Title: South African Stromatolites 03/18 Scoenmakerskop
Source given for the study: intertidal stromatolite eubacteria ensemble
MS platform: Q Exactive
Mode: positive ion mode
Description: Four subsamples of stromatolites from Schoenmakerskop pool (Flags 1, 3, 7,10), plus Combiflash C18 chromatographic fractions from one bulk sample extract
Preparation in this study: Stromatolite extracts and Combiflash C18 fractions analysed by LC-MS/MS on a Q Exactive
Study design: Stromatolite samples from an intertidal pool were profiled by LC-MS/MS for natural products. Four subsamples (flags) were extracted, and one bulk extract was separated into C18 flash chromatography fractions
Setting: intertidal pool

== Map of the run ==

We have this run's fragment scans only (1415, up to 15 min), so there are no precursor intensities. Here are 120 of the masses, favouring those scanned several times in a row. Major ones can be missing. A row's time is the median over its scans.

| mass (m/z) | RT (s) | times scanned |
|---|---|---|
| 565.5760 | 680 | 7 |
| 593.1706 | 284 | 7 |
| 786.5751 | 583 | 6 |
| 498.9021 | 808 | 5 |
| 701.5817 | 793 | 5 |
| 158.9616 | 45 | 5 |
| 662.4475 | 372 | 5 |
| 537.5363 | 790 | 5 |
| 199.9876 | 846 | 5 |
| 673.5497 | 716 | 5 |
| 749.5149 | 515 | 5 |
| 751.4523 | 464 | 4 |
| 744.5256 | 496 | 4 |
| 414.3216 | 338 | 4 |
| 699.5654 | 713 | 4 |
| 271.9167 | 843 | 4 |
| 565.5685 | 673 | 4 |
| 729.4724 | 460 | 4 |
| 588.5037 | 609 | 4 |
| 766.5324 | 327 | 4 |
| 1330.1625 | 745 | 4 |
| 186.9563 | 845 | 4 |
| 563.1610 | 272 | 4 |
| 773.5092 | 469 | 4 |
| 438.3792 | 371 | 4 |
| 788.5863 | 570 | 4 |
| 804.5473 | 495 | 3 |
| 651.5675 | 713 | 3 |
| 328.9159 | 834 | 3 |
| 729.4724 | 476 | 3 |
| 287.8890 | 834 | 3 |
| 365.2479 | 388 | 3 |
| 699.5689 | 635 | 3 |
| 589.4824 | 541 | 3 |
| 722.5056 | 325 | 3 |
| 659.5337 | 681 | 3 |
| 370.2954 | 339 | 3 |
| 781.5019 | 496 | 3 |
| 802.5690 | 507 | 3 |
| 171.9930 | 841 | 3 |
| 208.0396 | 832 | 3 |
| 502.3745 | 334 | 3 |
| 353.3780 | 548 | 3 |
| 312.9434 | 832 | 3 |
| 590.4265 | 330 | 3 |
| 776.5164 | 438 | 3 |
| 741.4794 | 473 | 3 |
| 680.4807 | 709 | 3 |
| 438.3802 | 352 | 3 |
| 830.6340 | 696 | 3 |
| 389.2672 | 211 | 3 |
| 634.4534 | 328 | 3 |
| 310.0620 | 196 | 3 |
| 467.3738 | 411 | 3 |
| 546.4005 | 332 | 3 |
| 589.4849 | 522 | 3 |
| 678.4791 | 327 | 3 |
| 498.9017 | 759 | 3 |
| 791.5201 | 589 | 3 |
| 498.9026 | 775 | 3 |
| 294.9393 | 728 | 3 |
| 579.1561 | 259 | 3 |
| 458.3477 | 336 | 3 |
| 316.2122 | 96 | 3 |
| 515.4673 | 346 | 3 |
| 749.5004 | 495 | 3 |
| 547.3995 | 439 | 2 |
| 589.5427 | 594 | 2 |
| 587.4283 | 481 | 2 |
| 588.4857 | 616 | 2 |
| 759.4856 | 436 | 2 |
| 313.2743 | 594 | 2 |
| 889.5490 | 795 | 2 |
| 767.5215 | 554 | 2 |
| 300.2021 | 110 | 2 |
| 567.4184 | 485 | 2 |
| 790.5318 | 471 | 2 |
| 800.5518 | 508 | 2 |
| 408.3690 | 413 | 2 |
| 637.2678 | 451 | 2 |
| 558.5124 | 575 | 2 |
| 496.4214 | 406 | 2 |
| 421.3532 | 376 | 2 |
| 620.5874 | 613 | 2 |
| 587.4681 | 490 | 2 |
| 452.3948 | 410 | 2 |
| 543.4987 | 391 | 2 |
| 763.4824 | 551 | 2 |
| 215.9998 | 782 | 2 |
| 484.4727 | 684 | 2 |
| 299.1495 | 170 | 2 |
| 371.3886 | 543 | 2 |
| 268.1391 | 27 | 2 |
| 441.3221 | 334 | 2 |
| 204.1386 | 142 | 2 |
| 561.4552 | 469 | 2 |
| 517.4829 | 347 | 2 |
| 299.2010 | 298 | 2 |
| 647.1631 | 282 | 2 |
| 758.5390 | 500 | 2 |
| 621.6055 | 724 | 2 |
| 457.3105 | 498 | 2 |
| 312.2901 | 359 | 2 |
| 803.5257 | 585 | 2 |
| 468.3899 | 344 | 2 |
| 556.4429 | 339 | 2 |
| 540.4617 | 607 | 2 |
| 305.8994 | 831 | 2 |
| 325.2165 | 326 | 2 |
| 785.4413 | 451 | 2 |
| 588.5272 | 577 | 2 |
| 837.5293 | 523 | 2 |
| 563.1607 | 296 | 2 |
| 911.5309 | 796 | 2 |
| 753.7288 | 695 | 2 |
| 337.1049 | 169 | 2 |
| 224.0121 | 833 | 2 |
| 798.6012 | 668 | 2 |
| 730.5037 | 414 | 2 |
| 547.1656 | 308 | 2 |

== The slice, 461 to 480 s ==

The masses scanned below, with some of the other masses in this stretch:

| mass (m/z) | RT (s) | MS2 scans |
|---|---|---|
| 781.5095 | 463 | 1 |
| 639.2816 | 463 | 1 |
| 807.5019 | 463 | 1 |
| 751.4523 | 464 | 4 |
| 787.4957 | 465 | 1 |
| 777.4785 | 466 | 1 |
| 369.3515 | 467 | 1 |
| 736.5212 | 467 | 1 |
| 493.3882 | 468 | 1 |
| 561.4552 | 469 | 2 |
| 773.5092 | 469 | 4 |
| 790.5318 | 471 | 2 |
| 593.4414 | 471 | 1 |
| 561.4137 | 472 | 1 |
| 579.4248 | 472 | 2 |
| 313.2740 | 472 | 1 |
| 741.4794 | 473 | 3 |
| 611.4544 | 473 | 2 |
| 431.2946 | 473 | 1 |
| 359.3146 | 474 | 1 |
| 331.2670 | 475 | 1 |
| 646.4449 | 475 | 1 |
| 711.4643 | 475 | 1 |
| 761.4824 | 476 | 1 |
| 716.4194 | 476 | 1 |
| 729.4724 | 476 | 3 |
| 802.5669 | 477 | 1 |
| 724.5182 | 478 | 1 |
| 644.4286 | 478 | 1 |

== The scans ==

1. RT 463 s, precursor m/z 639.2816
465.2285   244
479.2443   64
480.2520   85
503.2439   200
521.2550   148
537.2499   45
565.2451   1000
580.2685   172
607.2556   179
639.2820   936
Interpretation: Ion formula probably C36H39N4O7+.
Assigned peaks:
  537.2499: C32H33N4O4+
  565.2451: C33H33N4O5+
  607.2556: C35H35N4O6+
  639.2820: C36H39N4O7+ precursor

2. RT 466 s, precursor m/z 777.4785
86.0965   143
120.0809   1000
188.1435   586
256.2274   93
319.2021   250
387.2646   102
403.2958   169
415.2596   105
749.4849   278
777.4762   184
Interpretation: Likely formula C44H64N4O8 ([M+H]+, ion C44H65N4O8+).
Assigned peaks:
  86.0965: C5H12N+
  120.0809: C8H10N+
  188.1435: C13H18N+
  256.2274: C15H30NO2+
  319.2021: C18H27N2O3+
  387.2646: C23H35N2O3+
  403.2958: C24H39N2O3+
  415.2596: C24H35N2O4+
  749.4849: C43H65N4O7+
  777.4762: C44H65N4O8+ precursor

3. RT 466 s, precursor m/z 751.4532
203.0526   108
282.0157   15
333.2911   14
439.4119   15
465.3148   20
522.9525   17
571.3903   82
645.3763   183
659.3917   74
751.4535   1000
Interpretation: Ion formula probably C46H64NaO7+. This ion alone may not settle the call.
Assigned peaks:
  203.0526: C6H12NaO6+
  571.3903: C40H52NaO+
  645.3763: C38H54NaO7+
  659.3917: C39H56NaO7+
  751.4535: C46H64NaO7+ precursor

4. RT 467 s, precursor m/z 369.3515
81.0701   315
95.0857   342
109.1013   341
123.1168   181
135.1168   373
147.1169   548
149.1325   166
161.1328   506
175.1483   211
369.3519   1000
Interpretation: Composition C27H45+; not identified further.
Assigned peaks:
  81.0701: C6H9+
  95.0857: C7H11+
  109.1013: C8H13+
  123.1168: C9H15+
  135.1168: C10H15+
  147.1169: C11H15+
  149.1325: C11H17+
  161.1328: C12H17+
  175.1483: C13H19+
  369.3519: C27H45+ precursor

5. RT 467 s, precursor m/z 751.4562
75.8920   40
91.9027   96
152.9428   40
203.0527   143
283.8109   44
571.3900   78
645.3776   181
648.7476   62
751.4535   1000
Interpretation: Ion formula probably C46H64NaO7+. This ion alone may not settle the call.
Assigned peaks:
  203.0527: C6H12NaO6+
  571.3900: C40H52NaO+
  751.4535: C46H64NaO7+ precursor

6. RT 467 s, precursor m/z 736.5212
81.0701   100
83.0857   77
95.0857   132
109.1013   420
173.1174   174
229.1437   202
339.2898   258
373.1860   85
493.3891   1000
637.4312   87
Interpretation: Low-mass fragments fit 173.1174 C9H17O3+, 109.1013 C8H13+, 95.0857 C7H11+, 83.0857 C6H11+, 81.0701 C6H9+.

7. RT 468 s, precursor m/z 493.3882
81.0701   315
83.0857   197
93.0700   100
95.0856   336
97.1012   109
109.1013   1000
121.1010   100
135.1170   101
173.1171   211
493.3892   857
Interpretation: Composition C30H53O5+; not identified further.
Assigned peaks:
  81.0701: C6H9+
  83.0857: C6H11+
  93.0700: C7H9+
  95.0856: C7H11+
  97.1012: C7H13+
  109.1013: C8H13+
  121.1010: C9H13+
  135.1170: C10H15+
  173.1171: C9H17O3+
  493.3892: C30H53O5+ precursor

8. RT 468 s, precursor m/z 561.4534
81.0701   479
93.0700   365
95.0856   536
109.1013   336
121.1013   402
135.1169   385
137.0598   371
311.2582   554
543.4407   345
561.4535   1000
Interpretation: Likely formula C35H60O5 ([M+H]+, ion C35H61O5+).
Assigned peaks:
  81.0701: C6H9+
  93.0700: C7H9+
  95.0856: C7H11+
  109.1013: C8H13+
  121.1013: C9H13+
  135.1169: C10H15+
  137.0598: C8H9O2+
  311.2582: C19H35O3+
  543.4407: C35H59O4+
  561.4535: C35H61O5+ precursor

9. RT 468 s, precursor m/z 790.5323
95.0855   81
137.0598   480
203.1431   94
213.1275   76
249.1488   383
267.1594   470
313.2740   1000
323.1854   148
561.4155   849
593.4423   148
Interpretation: Low-mass fragments fit 95.0855 C7H11+.

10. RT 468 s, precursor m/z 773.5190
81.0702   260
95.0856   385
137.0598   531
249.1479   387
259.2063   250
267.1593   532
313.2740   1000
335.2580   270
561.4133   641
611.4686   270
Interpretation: Low-mass fragments fit 95.0856 C7H11+, 81.0702 C6H9+.

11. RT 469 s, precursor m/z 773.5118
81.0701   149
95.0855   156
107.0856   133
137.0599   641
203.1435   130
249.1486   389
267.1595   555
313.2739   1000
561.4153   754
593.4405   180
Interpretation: Ion formula probably C43H75NaO8P+. This ion alone may not settle the call.
Assigned peaks:
  81.0701: C6H9+
  95.0855: C7H11+
  107.0856: C8H11+
  137.0599: C8H9O2+
  203.1435: C14H19O+
  249.1486: C15H21O3+
  267.1595: C15H23O4+
  313.2739: C19H37O3+

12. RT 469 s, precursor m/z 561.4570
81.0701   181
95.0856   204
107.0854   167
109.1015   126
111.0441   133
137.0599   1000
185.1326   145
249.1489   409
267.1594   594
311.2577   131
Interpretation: Low-mass fragments fit 111.0441 C6H7O2+, 109.1015 C8H13+, 107.0854 C8H11+, 95.0856 C7H11+, 81.0701 C6H9+.

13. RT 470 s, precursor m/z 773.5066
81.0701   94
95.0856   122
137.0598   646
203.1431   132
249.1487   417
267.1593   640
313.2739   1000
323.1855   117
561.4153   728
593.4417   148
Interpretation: Ion formula probably C41H73O13+.
Assigned peaks:
  81.0701: C6H9+
  95.0856: C7H11+
  137.0598: C8H9O2+
  203.1431: C14H19O+
  249.1487: C15H21O3+
  267.1593: C15H23O4+
  313.2739: C19H37O3+
  323.1855: C18H27O5+
  561.4153: C34H57O6+
  593.4417: C35H61O7+

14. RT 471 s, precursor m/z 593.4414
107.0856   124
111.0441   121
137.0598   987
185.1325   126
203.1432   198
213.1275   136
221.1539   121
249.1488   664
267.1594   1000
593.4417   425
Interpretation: Ion formula probably C35H61O7+.
Assigned peaks:
  107.0856: C8H11+
  111.0441: C6H7O2+
  137.0598: C8H9O2+
  185.1325: C14H17+
  203.1432: C14H19O+
  213.1275: C15H17O+
  221.1539: C14H21O2+
  249.1488: C15H21O3+
  267.1594: C15H23O4+
  593.4417: C35H61O7+ precursor

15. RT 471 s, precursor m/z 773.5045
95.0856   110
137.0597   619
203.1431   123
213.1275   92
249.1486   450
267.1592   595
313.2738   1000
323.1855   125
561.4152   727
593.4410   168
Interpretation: Ion formula probably C41H73O13+.
Assigned peaks:
  95.0856: C7H11+
  137.0597: C8H9O2+
  203.1431: C14H19O+
  213.1275: C15H17O+
  249.1486: C15H21O3+
  267.1592: C15H23O4+
  313.2738: C19H37O3+
  323.1855: C18H27O5+
  561.4152: C34H57O6+
  593.4410: C35H61O7+

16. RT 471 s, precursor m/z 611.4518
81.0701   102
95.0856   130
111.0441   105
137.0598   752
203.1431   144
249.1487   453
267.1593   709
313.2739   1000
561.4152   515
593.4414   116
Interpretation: Likely formula C35H62O8 ([M+H]+, ion C35H63O8+).
Assigned peaks:
  81.0701: C6H9+
  95.0856: C7H11+
  111.0441: C6H7O2+
  137.0598: C8H9O2+
  203.1431: C14H19O+
  249.1487: C15H21O3+
  267.1593: C15H23O4+
  313.2739: C19H37O3+
  561.4152: C34H57O6+
  593.4414: C35H61O7+

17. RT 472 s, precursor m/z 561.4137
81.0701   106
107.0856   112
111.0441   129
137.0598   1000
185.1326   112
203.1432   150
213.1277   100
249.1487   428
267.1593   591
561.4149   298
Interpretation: Ion formula probably C34H57O6+. This ion alone may not settle the call.
Assigned peaks:
  81.0701: C6H9+
  107.0856: C8H11+
  111.0441: C6H7O2+
  137.0598: C8H9O2+
  185.1326: C14H17+
  203.1432: C14H19O+
  213.1277: C15H17O+
  249.1487: C15H21O3+
  267.1593: C15H23O4+
  561.4149: C34H57O6+ precursor

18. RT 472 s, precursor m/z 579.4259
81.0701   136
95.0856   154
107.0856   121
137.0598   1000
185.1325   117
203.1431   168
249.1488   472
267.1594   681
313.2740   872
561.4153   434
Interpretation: Likely formula C34H58O7 ([M+H]+, ion C34H59O7+).
Assigned peaks:
  81.0701: C6H9+
  95.0856: C7H11+
  107.0856: C8H11+
  137.0598: C8H9O2+
  185.1325: C14H17+
  203.1431: C14H19O+
  249.1488: C15H21O3+
  267.1594: C15H23O4+
  313.2740: C19H37O3+
  561.4153: C34H57O6+

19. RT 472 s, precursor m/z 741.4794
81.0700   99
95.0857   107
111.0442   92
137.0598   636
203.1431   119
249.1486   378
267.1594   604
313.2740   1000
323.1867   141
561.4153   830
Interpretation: Composition C40H69O12+; not identified further.
Assigned peaks:
  81.0700: C6H9+
  95.0857: C7H11+
  111.0442: C6H7O2+
  137.0598: C8H9O2+
  203.1431: C14H19O+
  249.1486: C15H21O3+
  267.1594: C15H23O4+
  313.2740: C19H37O3+
  323.1867: C18H27O5+
  561.4153: C34H57O6+

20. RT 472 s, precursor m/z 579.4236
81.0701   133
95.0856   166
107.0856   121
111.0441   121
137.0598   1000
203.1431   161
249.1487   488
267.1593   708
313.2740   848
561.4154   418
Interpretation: Likely formula C34H58O7 ([M+H]+, ion C34H59O7+).
Assigned peaks:
  81.0701: C6H9+
  95.0856: C7H11+
  107.0856: C8H11+
  111.0441: C6H7O2+
  137.0598: C8H9O2+
  203.1431: C14H19O+
  249.1487: C15H21O3+
  267.1593: C15H23O4+
  313.2740: C19H37O3+
  561.4154: C34H57O6+

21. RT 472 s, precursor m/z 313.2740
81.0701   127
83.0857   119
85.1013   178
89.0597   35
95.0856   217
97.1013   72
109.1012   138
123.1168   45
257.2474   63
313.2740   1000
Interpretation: Composition C19H37O3+; not identified further.
Assigned peaks:
  81.0701: C6H9+
  83.0857: C6H11+
  85.1013: C6H13+
  95.0856: C7H11+
  97.1013: C7H13+
  109.1012: C8H13+
  123.1168: C9H15+
  257.2474: C16H33O2+
  313.2740: C19H37O3+ precursor

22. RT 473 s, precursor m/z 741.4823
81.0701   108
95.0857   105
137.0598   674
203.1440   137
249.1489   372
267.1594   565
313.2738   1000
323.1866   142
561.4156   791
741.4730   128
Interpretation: Composition C40H69O12+; not identified further.
Assigned peaks:
  81.0701: C6H9+
  95.0857: C7H11+
  137.0598: C8H9O2+
  203.1440: C14H19O+
  249.1489: C15H21O3+
  267.1594: C15H23O4+
  313.2738: C19H37O3+
  323.1866: C18H27O5+
  561.4156: C34H57O6+
  741.4730: C40H69O12+ precursor

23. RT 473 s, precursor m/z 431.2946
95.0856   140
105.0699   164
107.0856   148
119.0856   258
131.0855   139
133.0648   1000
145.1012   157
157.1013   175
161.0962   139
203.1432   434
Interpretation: Likely formula C30H38O2 ([M+H]+, ion C30H39O2+).
Chance of each structure for C30H38O2 [M+H]+:
  CC(C=O)=CC=CC(C)=CC=CC=C(C)C=CC=C(C)C=CC1=C(C)C(=O)CCC1(C)C (in silico): 0.14
  other: 0.86
Assigned peaks:
  95.0856: C7H11+
  105.0699: C8H9+
  107.0856: C8H11+
  119.0856: C9H11+
  131.0855: C10H11+
  133.0648: C9H9O+
  145.1012: C11H13+
  157.1013: C12H13+
  161.0962: C11H13O+
  203.1432: C14H19O+

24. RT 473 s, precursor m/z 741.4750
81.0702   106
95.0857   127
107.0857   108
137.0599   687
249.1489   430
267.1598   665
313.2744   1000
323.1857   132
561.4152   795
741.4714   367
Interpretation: Composition C40H69O12+; not identified further.
Assigned peaks:
  81.0702: C6H9+
  95.0857: C7H11+
  107.0857: C8H11+
  137.0599: C8H9O2+
  249.1489: C15H21O3+
  267.1598: C15H23O4+
  313.2744: C19H37O3+
  323.1857: C18H27O5+
  561.4152: C34H57O6+
  741.4714: C40H69O12+ precursor

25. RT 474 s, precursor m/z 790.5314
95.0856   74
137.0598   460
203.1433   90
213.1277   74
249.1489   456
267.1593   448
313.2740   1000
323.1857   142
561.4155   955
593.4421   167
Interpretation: Low-mass fragments fit 95.0856 C7H11+.

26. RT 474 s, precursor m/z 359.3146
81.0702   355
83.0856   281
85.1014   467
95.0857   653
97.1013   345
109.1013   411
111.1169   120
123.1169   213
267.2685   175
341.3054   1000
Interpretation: Level 3: C21H42O4 | [M+H]+ | MG 18:0 or isomer.
Assigned peaks:
  81.0702: C6H9+
  83.0856: C6H11+
  85.1014: C6H13+
  95.0857: C7H11+
  97.1013: C7H13+
  109.1013: C8H13+
  111.1169: C8H15+
  123.1169: C9H15+
  267.2685: C18H35O+
  341.3054: C21H41O3+

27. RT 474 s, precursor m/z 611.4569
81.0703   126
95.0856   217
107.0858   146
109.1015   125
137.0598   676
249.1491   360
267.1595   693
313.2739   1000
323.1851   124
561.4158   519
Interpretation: Low-mass fragments fit 109.1015 C8H13+, 107.0858 C8H11+, 95.0856 C7H11+, 81.0703 C6H9+.

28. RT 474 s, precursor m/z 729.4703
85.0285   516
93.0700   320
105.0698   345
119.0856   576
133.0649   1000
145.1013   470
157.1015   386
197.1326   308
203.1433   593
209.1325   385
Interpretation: Ion formula probably C46H65O7+.
Assigned peaks:
  85.0285: C4H5O2+
  93.0700: C7H9+
  105.0698: C8H9+
  119.0856: C9H11+
  133.0649: C9H9O+
  145.1013: C11H13+
  157.1015: C12H13+
  197.1326: C15H17+
  203.1433: C14H19O+
  209.1325: C16H17+

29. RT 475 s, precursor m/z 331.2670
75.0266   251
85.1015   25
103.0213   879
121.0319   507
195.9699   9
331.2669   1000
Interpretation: Likely formula C19H38O2S ([M+H]+, ion C19H39O2S+).
Assigned peaks:
  75.0266: C3H7S+
  103.0213: C4H7OS+
  121.0319: C4H9O2S+
  331.2669: C19H39O2S+ precursor

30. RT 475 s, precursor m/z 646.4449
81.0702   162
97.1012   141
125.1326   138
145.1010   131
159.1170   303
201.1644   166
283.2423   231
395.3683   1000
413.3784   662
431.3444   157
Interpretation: Ranked ion formulas (unconfirmed): C34H65NO8P+ 0.77. The first would be C34H64NO8P as [M+H]+. Assuming C34H65NO8P+: assigned product ions: 413.3784 C29H49O+, 283.2423 C21H31+, 201.1644 C15H21+, 159.1170 C12H15+, 145.1010 C11H13+, 125.1326 C9H17+, 97.1012 C7H13+, 81.0702 C6H9+.

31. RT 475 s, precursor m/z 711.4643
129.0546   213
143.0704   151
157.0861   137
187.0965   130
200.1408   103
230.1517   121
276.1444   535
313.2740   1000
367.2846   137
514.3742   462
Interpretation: Ion formula probably C46H63O6+. This ion alone may not settle the call.
Assigned peaks:
  129.0546: C6H9O3+
  143.0704: C7H11O3+
  157.0861: C8H13O3+
  187.0965: C9H15O4+
  313.2740: C19H37O3+
  367.2846: C22H39O4+

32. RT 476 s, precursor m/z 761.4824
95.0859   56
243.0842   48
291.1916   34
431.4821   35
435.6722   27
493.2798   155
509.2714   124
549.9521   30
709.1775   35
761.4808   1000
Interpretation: Ion formula probably C41H70NaO11+.
Assigned peaks:
  95.0859: C7H11+
  243.0842: C9H16NaO6+
  493.2798: C27H41O8+
  509.2714: C25H42NaO9+
  761.4808: C41H70NaO11+ precursor

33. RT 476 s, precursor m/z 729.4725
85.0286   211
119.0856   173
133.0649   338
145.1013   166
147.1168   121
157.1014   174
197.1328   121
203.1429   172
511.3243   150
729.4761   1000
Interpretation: Likely formula C46H64O7 ([M+H]+, ion C46H65O7+).
Assigned peaks:
  85.0286: C4H5O2+
  119.0856: C9H11+
  133.0649: C9H9O+
  145.1013: C11H13+
  147.1168: C11H15+
  157.1014: C12H13+
  197.1328: C15H17+
  203.1429: C14H19O+
  729.4761: C46H65O7+ precursor

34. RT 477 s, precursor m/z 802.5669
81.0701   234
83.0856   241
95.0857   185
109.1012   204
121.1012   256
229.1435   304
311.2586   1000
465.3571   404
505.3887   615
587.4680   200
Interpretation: Low-mass fragments fit 121.1012 C9H13+, 109.1012 C8H13+, 95.0857 C7H11+, 83.0856 C6H11+, 81.0701 C6H9+.

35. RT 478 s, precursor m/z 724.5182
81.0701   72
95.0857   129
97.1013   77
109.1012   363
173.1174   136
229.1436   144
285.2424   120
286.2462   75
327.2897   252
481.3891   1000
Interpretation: Low-mass fragments fit 173.1174 C9H17O3+, 109.1012 C8H13+, 97.1013 C7H13+, 95.0857 C7H11+, 81.0701 C6H9+.

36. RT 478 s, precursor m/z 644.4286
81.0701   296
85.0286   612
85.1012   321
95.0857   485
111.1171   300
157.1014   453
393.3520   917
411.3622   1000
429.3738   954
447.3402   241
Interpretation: Low-mass fragments fit 157.1014 C12H13+, 111.1171 C8H15+, 95.0857 C7H11+, 85.1012 C6H13+, 85.0286 C4H5O2+, 81.0701 C6H9+. Ranked ion formulas (unconfirmed): C34H63NO8P+ 0.50; C36H58N3O7+ 0.10.

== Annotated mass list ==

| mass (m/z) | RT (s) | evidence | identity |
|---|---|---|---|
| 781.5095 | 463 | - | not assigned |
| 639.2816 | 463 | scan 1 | tentatively C36H39N4O7+ |
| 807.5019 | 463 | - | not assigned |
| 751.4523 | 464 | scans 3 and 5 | tentatively C46H64NaO7+ |
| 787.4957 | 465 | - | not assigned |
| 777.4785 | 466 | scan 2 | probably C44H64N4O8 [M+H]+ |
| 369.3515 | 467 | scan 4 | C27H45+ |
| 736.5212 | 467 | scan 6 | not assigned |
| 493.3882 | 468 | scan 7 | C30H53O5+ |
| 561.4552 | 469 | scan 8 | probably C35H60O5 [M+H]+ |
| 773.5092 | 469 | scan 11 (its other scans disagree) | tentatively C43H75NaO8P+ |
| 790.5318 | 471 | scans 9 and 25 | not assigned |
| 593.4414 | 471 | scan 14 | tentatively C35H61O7+ |
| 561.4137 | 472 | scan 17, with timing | probably [M+H-H2O]+ of the molecule that gives 579.4248 (C34H58O7) |
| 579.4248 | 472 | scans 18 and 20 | probably C34H58O7 [M+H]+ |
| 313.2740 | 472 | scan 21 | C19H37O3+ |
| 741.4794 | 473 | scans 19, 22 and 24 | C40H69O12+ |
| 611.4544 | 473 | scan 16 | probably C35H62O8 [M+H]+ |
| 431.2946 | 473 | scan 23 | probably C30H38O2 [M+H]+ |
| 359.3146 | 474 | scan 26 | tentatively MG 18:0 or an isomer, C21H42O4 [M+H]+ |
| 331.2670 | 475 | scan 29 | probably C19H38O2S [M+H]+ |
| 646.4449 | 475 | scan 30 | not assigned |
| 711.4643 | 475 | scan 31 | tentatively C46H63O6+ |
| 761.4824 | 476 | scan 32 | tentatively C41H70NaO11+ |
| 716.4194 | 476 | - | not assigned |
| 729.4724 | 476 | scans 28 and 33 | probably C46H64O7 [M+H]+ |
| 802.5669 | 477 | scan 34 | not assigned |
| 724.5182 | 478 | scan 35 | not assigned |
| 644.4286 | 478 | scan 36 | not assigned |

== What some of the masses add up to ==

- At 472 s, 2 masses probably come from one molecule, C34H58O7: 579.4248 [M+H]+ and 561.4137 [M+H-H2O]+.